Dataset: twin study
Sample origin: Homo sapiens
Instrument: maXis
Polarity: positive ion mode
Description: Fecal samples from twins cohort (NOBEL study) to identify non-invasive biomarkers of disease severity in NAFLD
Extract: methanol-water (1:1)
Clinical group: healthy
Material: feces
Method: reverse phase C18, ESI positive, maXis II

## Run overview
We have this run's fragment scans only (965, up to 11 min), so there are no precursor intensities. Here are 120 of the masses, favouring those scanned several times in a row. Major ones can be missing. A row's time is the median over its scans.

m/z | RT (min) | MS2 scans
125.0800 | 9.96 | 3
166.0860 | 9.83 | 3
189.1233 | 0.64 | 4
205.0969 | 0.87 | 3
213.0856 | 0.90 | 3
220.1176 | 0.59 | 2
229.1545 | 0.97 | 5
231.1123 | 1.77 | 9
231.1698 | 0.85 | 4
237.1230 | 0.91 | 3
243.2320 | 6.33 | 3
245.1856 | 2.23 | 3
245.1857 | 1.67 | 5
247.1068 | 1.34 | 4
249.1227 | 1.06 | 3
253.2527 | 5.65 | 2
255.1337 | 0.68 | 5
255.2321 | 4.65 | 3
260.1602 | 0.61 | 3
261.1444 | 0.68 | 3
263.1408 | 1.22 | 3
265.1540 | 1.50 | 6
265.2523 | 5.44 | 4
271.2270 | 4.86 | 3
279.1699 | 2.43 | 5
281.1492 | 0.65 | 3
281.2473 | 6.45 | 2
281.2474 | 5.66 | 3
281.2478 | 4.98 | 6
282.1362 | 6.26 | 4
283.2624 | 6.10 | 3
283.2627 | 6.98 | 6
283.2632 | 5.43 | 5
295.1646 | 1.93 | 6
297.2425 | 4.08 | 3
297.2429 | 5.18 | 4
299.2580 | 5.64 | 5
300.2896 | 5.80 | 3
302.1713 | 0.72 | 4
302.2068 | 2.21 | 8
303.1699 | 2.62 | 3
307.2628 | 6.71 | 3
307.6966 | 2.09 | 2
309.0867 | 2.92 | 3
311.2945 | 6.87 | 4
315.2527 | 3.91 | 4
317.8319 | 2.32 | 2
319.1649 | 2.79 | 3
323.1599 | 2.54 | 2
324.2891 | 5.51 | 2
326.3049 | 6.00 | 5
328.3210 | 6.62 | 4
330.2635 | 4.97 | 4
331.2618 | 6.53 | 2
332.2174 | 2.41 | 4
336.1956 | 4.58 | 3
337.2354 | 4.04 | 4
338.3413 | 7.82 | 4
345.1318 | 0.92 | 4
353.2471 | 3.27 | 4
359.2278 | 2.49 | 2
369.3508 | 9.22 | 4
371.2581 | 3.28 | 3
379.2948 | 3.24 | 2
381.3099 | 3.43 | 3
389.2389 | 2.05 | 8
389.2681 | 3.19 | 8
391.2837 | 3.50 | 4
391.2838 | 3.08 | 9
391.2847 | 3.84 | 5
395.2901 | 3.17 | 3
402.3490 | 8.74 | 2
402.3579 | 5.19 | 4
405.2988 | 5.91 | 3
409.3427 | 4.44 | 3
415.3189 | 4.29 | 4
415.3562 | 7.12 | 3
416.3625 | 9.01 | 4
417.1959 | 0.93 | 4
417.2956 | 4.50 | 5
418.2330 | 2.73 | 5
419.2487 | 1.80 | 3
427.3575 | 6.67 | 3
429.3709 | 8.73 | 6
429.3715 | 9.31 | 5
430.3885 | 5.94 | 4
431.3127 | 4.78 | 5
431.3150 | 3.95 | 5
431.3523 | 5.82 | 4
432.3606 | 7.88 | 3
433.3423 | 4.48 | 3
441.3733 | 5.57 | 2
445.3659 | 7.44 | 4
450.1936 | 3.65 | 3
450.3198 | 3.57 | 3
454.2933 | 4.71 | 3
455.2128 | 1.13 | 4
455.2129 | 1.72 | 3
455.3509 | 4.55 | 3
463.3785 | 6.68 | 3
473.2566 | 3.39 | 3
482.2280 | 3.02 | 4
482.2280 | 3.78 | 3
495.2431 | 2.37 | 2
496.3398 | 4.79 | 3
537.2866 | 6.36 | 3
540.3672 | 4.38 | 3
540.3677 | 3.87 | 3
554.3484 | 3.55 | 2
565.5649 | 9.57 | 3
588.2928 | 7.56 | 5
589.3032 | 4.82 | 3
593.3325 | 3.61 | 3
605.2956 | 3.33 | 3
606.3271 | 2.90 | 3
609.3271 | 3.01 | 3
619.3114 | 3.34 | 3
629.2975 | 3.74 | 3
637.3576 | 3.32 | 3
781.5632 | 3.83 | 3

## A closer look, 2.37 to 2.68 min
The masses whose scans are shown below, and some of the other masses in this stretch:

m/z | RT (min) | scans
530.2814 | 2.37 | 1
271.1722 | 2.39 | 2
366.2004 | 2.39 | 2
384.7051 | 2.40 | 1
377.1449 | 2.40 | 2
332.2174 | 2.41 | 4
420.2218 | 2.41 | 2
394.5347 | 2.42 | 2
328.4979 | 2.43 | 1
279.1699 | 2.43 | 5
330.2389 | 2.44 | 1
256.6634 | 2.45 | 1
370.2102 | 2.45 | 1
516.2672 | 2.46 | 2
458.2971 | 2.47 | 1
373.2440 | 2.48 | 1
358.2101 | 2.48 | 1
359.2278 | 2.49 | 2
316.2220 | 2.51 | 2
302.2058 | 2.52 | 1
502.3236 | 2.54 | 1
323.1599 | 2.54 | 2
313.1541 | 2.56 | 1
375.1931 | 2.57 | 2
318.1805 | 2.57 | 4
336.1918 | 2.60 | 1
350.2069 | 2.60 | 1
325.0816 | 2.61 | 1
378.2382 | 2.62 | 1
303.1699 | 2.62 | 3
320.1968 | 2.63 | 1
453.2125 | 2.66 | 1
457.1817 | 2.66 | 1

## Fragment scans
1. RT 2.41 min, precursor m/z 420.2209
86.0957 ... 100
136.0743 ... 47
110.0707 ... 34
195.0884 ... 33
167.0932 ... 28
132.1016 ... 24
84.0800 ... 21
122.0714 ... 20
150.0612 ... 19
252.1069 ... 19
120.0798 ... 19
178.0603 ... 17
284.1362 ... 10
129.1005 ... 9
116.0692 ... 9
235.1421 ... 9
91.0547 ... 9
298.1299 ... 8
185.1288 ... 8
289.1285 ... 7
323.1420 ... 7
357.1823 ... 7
Low-mass fragments fit 132.1016 C6H14NO2+, 120.0798 C8H10N+, 110.0707 C5H8N3+, 91.0547 C7H7+, 86.0957 C5H12N+, 84.0800 C5H10N+. Commonly read as 120.0798 (phenylalanine immonium), 110.0707 (histidine immonium), 86.0957 (leucine or isoleucine immonium), though other structures fit.

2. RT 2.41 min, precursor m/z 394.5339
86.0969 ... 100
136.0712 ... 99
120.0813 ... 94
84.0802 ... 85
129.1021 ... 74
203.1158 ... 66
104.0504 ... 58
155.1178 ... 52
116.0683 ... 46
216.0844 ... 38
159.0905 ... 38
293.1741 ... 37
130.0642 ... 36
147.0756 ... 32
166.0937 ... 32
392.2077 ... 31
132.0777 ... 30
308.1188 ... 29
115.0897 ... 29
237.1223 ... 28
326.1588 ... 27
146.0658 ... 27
Low-mass fragments fit 155.1178 C8H15N2O+, 147.0756 C5H11N2O3+, 130.0642 C9H8N+, 129.1021 C6H13N2O+, 86.0969 C5H12N+, 84.0802 C5H10N+. Commonly read as 130.0642 (indole methylene), 86.0969 (leucine or isoleucine immonium), 84.0802 (lysine or pipecolate immonium), though other structures fit.

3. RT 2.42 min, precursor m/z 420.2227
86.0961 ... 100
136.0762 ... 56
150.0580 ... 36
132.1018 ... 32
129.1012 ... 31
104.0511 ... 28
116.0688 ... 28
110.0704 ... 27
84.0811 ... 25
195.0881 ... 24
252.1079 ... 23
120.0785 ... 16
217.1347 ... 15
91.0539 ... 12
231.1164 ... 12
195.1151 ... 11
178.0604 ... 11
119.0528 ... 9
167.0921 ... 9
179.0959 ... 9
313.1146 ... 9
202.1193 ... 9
Low-mass fragments fit 132.1018 C6H14NO2+, 110.0704 C5H8N3+, 91.0539 C7H7+, 86.0961 C5H12N+, 84.0811 C5H10N+. Commonly read as 110.0704 (histidine immonium), 86.0961 (leucine or isoleucine immonium), 84.0811 (lysine or pipecolate immonium), though other structures fit.

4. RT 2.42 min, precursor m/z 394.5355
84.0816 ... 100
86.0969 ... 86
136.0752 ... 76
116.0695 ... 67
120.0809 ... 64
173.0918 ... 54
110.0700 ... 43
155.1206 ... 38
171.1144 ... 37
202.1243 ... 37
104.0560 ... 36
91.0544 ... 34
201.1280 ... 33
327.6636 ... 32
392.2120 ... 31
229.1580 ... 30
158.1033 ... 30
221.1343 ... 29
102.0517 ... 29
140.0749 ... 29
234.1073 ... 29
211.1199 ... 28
Low-mass fragments fit 173.0918 C7H13N2O3+, 136.0752 C8H10NO+, 120.0809 C8H10N+, 91.0544 C7H7+, 86.0969 C5H12N+. Commonly read as 136.0752 (tyrosine immonium), 120.0809 (phenylalanine immonium), 91.0544 (benzyl or tropylium), though other structures fit.

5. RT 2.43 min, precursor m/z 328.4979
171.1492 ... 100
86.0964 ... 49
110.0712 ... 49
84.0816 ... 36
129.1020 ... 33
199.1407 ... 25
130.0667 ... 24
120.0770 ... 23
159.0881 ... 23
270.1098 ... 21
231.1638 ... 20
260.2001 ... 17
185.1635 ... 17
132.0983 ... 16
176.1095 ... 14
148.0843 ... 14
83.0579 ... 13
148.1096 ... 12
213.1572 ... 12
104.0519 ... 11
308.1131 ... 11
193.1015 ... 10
Low-mass fragments fit 110.0712 C5H8N3+, 86.0964 C5H12N+. Commonly read as 110.0712 (histidine immonium), 86.0964 (leucine or isoleucine immonium), though other structures fit.

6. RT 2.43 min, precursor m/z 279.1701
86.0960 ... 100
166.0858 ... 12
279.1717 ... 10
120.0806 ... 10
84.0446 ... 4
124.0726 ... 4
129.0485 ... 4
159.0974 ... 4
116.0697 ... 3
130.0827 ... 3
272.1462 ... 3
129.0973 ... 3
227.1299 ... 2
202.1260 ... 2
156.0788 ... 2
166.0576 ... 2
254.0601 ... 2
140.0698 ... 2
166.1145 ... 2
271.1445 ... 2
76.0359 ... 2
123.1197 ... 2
[M+H]+ of C15H22N2O3; probably H-Ile-Phe, CCC(C)C(N)C(=O)NC(Cc1ccccc1)C(=O)O or a near isomer. (p = 0.70). Likely class: Carboxylic acids and derivatives.
Possible structures for C15H22N2O3 [M+H]+ (probability):
H-Ile-Phe, CCC(C)C(N)C(=O)NC(Cc1ccccc1)C(=O)O: 0.34
H-Leu-Phe-OH, CC(C)CC(N)C(=O)NC(Cc1ccccc1)C(=O)O: 0.22
something else: 0.44
Fragment ions:
84.0446 C4H6NO+
86.0960 C5H12N+
120.0806 C8H10N+
166.0858 C9H12NO2+
279.1717 C15H23N2O3+ (precursor)

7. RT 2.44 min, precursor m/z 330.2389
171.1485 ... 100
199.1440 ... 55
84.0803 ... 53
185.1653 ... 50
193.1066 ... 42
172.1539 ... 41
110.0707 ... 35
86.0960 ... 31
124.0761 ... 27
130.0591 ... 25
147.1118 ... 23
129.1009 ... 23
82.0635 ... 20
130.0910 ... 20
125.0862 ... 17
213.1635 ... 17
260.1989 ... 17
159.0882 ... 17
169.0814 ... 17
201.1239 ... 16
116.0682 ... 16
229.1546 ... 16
Ion formula probably C16H32N3O4+. This scan alone may not settle the call.

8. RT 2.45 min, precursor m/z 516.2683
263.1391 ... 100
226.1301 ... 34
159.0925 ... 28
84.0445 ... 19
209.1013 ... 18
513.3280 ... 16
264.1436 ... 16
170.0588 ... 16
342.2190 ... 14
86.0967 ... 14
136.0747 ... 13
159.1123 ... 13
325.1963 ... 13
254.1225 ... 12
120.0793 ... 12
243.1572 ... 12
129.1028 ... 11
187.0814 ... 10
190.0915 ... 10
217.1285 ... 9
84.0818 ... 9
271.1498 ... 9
Low-mass fragments fit 159.1123 C7H15N2O2+, 86.0967 C5H12N+, 84.0445 C4H6NO+. Commonly read as 84.0445 (glutamate or glutamine fragment), though other structures fit.

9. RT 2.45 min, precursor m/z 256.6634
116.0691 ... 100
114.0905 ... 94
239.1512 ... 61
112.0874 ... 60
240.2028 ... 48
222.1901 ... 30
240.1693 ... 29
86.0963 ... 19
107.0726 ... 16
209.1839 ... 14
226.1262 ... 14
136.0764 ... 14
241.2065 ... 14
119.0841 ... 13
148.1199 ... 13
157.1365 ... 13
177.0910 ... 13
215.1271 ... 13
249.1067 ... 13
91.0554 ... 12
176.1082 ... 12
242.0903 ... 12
No annotation.

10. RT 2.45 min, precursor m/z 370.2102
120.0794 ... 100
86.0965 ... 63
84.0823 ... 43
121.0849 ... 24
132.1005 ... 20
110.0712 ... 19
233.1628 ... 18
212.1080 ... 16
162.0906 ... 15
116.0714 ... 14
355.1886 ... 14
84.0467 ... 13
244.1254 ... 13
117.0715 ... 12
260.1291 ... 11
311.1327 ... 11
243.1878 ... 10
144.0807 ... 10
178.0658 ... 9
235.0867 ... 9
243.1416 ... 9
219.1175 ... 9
Low-mass fragments fit 144.0807 C10H10N+, 110.0712 C5H8N3+, 86.0965 C5H12N+. Commonly read as 110.0712 (histidine immonium), 86.0965 (leucine or isoleucine immonium), though other structures fit.

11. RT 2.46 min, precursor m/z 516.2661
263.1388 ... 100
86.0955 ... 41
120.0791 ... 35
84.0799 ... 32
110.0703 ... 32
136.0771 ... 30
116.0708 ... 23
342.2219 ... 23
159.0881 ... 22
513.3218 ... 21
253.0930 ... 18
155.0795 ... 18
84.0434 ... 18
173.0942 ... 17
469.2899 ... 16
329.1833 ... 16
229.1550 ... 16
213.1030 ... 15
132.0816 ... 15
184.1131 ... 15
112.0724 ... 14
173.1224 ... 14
Low-mass fragments fit 116.0708 C5H10NO2+, 110.0703 C5H8N3+, 86.0955 C5H12N+, 84.0799 C5H10N+, 84.0434 C4H6NO+. Commonly read as 110.0703 (histidine immonium), 86.0955 (leucine or isoleucine immonium), 84.0799 (lysine or pipecolate immonium), though other structures fit.

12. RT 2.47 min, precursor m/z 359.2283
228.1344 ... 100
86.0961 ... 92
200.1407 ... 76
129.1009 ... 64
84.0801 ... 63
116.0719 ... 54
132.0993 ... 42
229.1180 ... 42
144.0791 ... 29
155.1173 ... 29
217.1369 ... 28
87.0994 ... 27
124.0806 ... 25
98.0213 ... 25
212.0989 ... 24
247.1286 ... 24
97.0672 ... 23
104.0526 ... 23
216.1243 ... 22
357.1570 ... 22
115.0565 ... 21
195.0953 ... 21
Ion formula probably C16H31N4O5+. (p = 0.55).
Possible structures for C16H30N4O5 [M+H]+ (probability):
Ile-Asn-Ile, CCC(C)C(N)C(=O)NC(CC(N)=O)C(=O)NC(C(=O)O)C(C)CC: 0.05
Leu-Asn-Leu, CC(C)CC(N)C(=O)NC(CC(N)=O)C(=O)NC(CC(C)C)C(=O)O: 0.05
something else: 0.90
Fragment ions:
84.0801 C5H10N+
86.0961 C5H12N+
155.1173 C8H15N2O+
216.1243 C13H16N2O+•
228.1344 C10H18N3O3+
229.1180 C10H17N2O4+
247.1286 C10H19N2O5+

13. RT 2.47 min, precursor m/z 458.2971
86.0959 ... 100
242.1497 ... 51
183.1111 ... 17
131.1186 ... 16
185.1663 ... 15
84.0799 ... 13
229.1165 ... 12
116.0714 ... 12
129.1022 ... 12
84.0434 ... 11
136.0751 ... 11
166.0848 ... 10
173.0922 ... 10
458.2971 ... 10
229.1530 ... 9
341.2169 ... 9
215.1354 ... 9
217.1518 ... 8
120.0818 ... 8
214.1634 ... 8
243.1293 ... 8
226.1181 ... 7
Ion formula probably C21H40N5O6+. (p = 0.55).
Fragment ions:
84.0434 C4H6NO+
84.0799 C5H10N+
86.0959 C5H12N+
129.1022 C6H13N2O+
136.0751 C8H10NO+
166.0848 C7H10N4O+•
173.0922 C7H13N2O3+
183.1111 C7H13N5O+•
226.1181 C10H16N3O3+
229.1165 C8H15N5O3+•
242.1497 C11H20N3O3+
243.1293 C6H19N4O6+
341.2169 C16H29N4O4+
458.2971 C21H40N5O6+ (precursor)

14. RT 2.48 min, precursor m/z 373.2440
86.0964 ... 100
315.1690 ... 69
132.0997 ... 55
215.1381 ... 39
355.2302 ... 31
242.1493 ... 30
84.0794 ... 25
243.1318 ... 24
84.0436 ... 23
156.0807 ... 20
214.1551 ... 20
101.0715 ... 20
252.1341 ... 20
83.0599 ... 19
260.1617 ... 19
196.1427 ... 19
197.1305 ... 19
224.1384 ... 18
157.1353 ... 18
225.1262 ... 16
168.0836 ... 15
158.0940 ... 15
Ion formula probably C17H33N4O5+. (p = 0.73).
Possible structures for C17H32N4O5 [M+H]+ (probability):
Leu-Gln-Leu, CC(C)CC(N)C(=O)NC(CCC(N)=O)C(=O)NC(CC(C)C)C(=O)O: 0.07
Leu-Gln-Ile, CCC(C)C(NC(=O)C(CCC(N)=O)NC(=O)C(N)CC(C)C)C(=O)O: 0.05
Gln-Ile-Ile, CCC(C)C(NC(=O)C(NC(=O)C(N)CCC(N)=O)C(C)CC)C(=O)O: 0.04
Gln-Ile-Leu, CCC(C)C(NC(=O)C(N)CCC(N)=O)C(=O)NC(CC(C)C)C(=O)O: 0.04
something else: 0.80
Fragment ions:
83.0599 C4H7N2+
84.0436 C4H6NO+
86.0964 C5H12N+
101.0715 C4H9N2O+
156.0807 C11H10N+
214.1551 C10H20N3O2+
215.1381 C10H19N2O3+
224.1384 C11H18N3O2+
242.1493 C11H20N3O3+
252.1341 C14H20O4+•

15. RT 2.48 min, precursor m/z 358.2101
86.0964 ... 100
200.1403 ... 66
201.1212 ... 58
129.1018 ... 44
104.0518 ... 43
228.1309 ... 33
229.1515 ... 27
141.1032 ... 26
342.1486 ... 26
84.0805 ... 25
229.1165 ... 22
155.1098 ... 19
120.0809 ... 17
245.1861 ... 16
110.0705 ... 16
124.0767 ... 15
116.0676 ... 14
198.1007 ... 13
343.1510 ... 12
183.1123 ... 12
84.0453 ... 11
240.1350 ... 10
Low-mass fragments fit 129.1018 C6H13N2O+, 120.0809 C8H10N+, 110.0705 C5H8N3+, 86.0964 C5H12N+, 84.0805 C5H10N+. Commonly read as 120.0809 (phenylalanine immonium), 110.0705 (histidine immonium), 86.0964 (leucine or isoleucine immonium), though other structures fit.

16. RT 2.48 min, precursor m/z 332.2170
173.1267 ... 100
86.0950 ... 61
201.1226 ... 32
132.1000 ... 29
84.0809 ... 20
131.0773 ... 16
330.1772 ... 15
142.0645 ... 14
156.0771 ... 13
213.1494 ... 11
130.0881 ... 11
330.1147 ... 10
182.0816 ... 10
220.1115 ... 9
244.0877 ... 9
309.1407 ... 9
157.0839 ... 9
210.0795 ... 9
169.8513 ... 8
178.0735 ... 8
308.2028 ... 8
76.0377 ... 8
Composition C15H30N3O5+; not identified further. This scan alone may not settle the call.

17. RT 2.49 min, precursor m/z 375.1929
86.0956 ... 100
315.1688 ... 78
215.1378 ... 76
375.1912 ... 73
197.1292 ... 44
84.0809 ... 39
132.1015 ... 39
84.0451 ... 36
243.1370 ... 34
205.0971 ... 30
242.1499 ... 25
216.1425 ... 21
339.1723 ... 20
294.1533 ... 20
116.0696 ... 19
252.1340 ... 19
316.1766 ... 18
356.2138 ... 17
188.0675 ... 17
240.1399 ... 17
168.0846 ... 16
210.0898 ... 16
Ion formula probably C20H27N2O5+. This scan alone may not settle the call. (p = 0.63).
Fragment ions:
84.0451 C4H6NO+
84.0809 C5H10N+
86.0956 C5H12N+
116.0696 C5H10NO2+
132.1015 C6H14NO2+
205.0971 C11H13N2O2+
210.0898 C14H12NO+
215.1378 C10H19N2O3+
243.1370 C16H19O2+
252.1340 C14H20O4+•
315.1688 C18H23N2O3+
316.1766 C18H24N2O3+•
375.1912 C20H27N2O5+ (precursor)

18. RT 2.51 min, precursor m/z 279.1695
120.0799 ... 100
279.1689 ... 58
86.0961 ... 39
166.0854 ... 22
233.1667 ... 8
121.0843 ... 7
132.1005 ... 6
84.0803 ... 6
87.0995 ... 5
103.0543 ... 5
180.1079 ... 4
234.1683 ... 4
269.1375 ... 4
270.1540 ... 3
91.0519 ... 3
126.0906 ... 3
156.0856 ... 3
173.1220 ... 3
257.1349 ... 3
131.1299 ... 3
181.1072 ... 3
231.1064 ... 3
[M+H]+ of C15H22N2O3; a weak lead is H-Phe-Leu-OH, CC(C)CC(NC(=O)C(N)Cc1ccccc1)C(=O)O or something close to it. (p = 0.53). Likely class: Carboxylic acids and derivatives.
Fragment ions:
84.0803 C5H10N+
86.0961 C5H12N+
103.0543 C8H7+
120.0799 C8H10N+
166.0854 C9H12NO2+

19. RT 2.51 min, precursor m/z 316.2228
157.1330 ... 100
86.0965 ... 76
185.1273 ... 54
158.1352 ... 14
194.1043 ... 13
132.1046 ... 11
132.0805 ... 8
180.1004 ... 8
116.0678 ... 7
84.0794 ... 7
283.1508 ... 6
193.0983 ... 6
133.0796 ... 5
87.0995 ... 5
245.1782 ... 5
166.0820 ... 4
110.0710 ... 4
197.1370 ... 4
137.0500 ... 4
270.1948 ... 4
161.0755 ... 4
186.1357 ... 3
Likely formula C15H29N3O4 ([M+H]+, ion C15H30N3O4+). This scan alone may not settle the call. (p = 0.72).
Possible structures for C15H29N3O4 [M+H]+ (probability):
Ile-Ala-Ile, CCC(C)C(N)C(=O)NC(C)C(=O)NC(C(=O)O)C(C)CC: 0.08
Ala-Ile-Ile, CCC(C)C(NC(=O)C(NC(=O)C(C)N)C(C)CC)C(=O)O: 0.05
Ala-Leu-Leu, CC(C)CC(NC(=O)C(CC(C)C)NC(=O)C(C)N)C(=O)O: 0.05
Ala-Leu-Ile, CCC(C)C(NC(=O)C(CC(C)C)NC(=O)C(C)N)C(=O)O: 0.04
Leu-Ala-Leu, CC(C)CC(N)C(=O)NC(C)C(=O)NC(CC(C)C)C(=O)O: 0.04
something else: 0.74
Fragment ions:
86.0965 C5H12N+
110.0710 C5H8N3+
132.0805 C9H10N+
157.1330 C8H17N2O+
166.0820 C4H12N3O4+
185.1273 C9H17N2O2+

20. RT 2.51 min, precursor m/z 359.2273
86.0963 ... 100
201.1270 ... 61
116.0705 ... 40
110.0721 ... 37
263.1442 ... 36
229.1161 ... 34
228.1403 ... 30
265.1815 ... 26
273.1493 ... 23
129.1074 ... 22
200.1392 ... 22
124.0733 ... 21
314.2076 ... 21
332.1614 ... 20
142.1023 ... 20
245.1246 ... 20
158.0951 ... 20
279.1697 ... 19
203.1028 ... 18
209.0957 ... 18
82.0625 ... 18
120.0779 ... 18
Likely formula C16H30N4O5 ([M+H]+, ion C16H31N4O5+). This scan alone may not settle the call. (p = 0.83).
Fragment ions:
86.0963 C5H12N+
116.0705 C5H10NO2+
124.0733 C5H8N4+•
158.0951 C11H12N+
200.1392 C9H18N3O2+
201.1270 C14H17O+
203.1028 C8H15N2O4+
245.1246 C9H17N4O4+
279.1697 C15H23N2O3+
314.2076 C15H28N3O4+

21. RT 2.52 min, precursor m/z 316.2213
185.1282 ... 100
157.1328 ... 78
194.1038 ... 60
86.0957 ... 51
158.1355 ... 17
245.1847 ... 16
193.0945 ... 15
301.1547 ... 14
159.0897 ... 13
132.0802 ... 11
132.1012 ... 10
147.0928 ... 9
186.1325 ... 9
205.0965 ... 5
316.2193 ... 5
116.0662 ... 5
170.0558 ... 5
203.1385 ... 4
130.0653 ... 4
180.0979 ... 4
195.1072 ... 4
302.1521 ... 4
Ion formula probably C15H30N3O4+. This scan alone may not settle the call. (p = 0.70).
Possible structures for C15H29N3O4 [M+H]+ (probability):
Ile-Ala-Ile, CCC(C)C(N)C(=O)NC(C)C(=O)NC(C(=O)O)C(C)CC: 0.07
Ala-Ile-Ile, CCC(C)C(NC(=O)C(NC(=O)C(C)N)C(C)CC)C(=O)O: 0.05
Ala-Leu-Leu, CC(C)CC(NC(=O)C(CC(C)C)NC(=O)C(C)N)C(=O)O: 0.04
Ala-Leu-Ile, CCC(C)C(NC(=O)C(CC(C)C)NC(=O)C(C)N)C(=O)O: 0.04
Leu-Ala-Leu, CC(C)CC(N)C(=O)NC(C)C(=O)NC(CC(C)C)C(=O)O: 0.03
something else: 0.77
Fragment ions:
86.0957 C5H12N+
130.0653 C9H8N+
132.0802 C9H10N+
132.1012 C6H14NO2+
157.1328 C8H17N2O+
170.0558 C6H8N3O3+
180.0979 C5H14N3O4+
185.1282 C9H17N2O2+
203.1385 C9H19N2O3+
245.1847 C12H25N2O3+
316.2193 C15H30N3O4+ (precursor)

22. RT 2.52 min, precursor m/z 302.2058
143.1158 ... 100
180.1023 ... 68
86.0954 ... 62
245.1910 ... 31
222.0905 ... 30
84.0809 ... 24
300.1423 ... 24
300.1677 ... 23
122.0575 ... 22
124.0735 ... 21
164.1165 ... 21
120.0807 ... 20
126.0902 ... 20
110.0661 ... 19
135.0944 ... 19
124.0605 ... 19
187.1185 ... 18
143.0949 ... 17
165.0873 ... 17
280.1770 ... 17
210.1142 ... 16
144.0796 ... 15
Ion formula probably C14H28N3O4+. This scan alone may not settle the call. Some main peaks are unassigned, so the spectrum may be mixed.

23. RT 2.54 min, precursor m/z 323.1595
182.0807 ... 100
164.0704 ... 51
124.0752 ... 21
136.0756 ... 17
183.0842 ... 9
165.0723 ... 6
Ion formula probably C16H23N2O5+. (p = 0.51).
Fragment ions:
124.0752 C7H10NO+
136.0756 C8H10NO+
164.0704 C9H10NO2+
182.0807 C9H12NO3+

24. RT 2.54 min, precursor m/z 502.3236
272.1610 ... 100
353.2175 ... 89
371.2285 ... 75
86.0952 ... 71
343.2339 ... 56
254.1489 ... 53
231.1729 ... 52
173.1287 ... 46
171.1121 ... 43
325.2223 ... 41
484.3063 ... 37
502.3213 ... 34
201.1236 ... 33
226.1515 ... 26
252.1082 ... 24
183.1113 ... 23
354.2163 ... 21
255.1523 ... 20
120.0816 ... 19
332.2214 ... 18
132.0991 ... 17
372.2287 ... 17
Ion formula probably C23H44N5O7+. (p = 0.86).
Fragment ions:
171.1121 C8H15N2O2+
173.1287 C8H17N2O2+
183.1113 C7H13N5O+•
201.1236 C9H17N2O3+
226.1515 C6H20N5O4+
231.1729 C16H23O+
254.1489 C12H20N3O3+
332.2214 C20H30NO3+
343.2339 C16H31N4O4+
353.2175 C17H29N4O4+
354.2163 C21H28N3O2+
371.2285 C17H31N4O5+
372.2287 C21H30N3O3+
502.3213 C23H44N5O7+ (precursor)

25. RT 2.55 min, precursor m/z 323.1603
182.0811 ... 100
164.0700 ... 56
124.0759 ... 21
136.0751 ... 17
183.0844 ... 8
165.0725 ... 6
Ion formula probably C16H23N2O5+. (p = 0.51).
Fragment ions:
124.0759 C7H10NO+
136.0751 C8H10NO+
164.0700 C9H10NO2+
182.0811 C9H12NO3+

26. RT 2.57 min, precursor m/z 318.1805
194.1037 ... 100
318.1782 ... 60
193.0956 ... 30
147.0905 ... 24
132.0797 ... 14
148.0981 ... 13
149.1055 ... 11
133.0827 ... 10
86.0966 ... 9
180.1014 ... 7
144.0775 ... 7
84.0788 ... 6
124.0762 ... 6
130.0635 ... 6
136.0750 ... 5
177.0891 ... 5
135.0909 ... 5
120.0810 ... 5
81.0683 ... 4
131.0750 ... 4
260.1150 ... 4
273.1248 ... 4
Low-mass fragments fit 135.0909 C8H11N2+, 132.0797 C9H10N+, 86.0966 C5H12N+.

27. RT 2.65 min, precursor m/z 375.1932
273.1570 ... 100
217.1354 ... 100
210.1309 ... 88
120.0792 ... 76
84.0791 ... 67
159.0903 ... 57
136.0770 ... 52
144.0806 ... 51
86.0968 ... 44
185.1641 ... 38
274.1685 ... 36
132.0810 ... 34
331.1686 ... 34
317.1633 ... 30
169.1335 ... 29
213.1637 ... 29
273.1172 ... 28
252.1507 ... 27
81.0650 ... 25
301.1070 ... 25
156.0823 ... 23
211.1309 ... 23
Low-mass fragments fit 169.1335 C9H17N2O+, 144.0806 C10H10N+, 132.0810 C9H10N+, 86.0968 C5H12N+. Commonly read as 86.0968 (leucine or isoleucine immonium), though other structures fit.

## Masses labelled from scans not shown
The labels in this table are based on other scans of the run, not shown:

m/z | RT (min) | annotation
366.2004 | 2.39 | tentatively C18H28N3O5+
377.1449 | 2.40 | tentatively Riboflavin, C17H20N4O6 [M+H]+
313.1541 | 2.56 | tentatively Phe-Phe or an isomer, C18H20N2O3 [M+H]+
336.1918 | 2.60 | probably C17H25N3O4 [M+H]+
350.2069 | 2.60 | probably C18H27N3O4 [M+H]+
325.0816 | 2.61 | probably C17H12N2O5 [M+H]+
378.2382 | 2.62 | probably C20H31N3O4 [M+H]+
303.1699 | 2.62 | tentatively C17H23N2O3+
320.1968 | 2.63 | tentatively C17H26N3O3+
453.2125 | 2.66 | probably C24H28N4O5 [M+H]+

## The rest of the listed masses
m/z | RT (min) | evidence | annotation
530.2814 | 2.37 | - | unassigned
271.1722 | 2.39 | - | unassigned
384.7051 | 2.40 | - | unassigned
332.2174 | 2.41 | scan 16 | probably C15H30N3O5+
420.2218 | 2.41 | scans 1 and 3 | unassigned
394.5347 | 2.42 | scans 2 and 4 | unassigned
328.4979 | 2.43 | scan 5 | unassigned
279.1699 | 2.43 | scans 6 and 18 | likely H-Ile-Phe or an isomer, C15H22N2O3 [M+H]+
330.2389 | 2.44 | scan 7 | tentatively C16H32N3O4+
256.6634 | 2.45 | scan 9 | unassigned
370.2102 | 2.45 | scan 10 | unassigned
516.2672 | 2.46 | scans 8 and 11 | unassigned
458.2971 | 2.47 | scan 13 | tentatively C21H40N5O6+
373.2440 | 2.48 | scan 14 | tentatively C17H33N4O5+
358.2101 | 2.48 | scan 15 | unassigned
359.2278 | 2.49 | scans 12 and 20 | probably C16H30N4O5 [M+H]+
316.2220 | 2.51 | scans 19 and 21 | probably C15H29N3O4 [M+H]+
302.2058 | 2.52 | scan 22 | tentatively C14H28N3O4+ (the spectrum may be mixed)
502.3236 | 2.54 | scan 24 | tentatively C23H44N5O7+
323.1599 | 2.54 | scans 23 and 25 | tentatively C16H23N2O5+
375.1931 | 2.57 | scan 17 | tentatively C20H27N2O5+
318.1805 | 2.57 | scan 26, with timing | probably [M+H-H2O]+ of the molecule that gives 336.1918 (C17H25N3O4)
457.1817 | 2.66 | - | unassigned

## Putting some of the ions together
- At 2.60 min, 2 masses probably come from one molecule, C17H25N3O4: 336.1918 [M+H]+ and 318.1805 [M+H-H2O]+.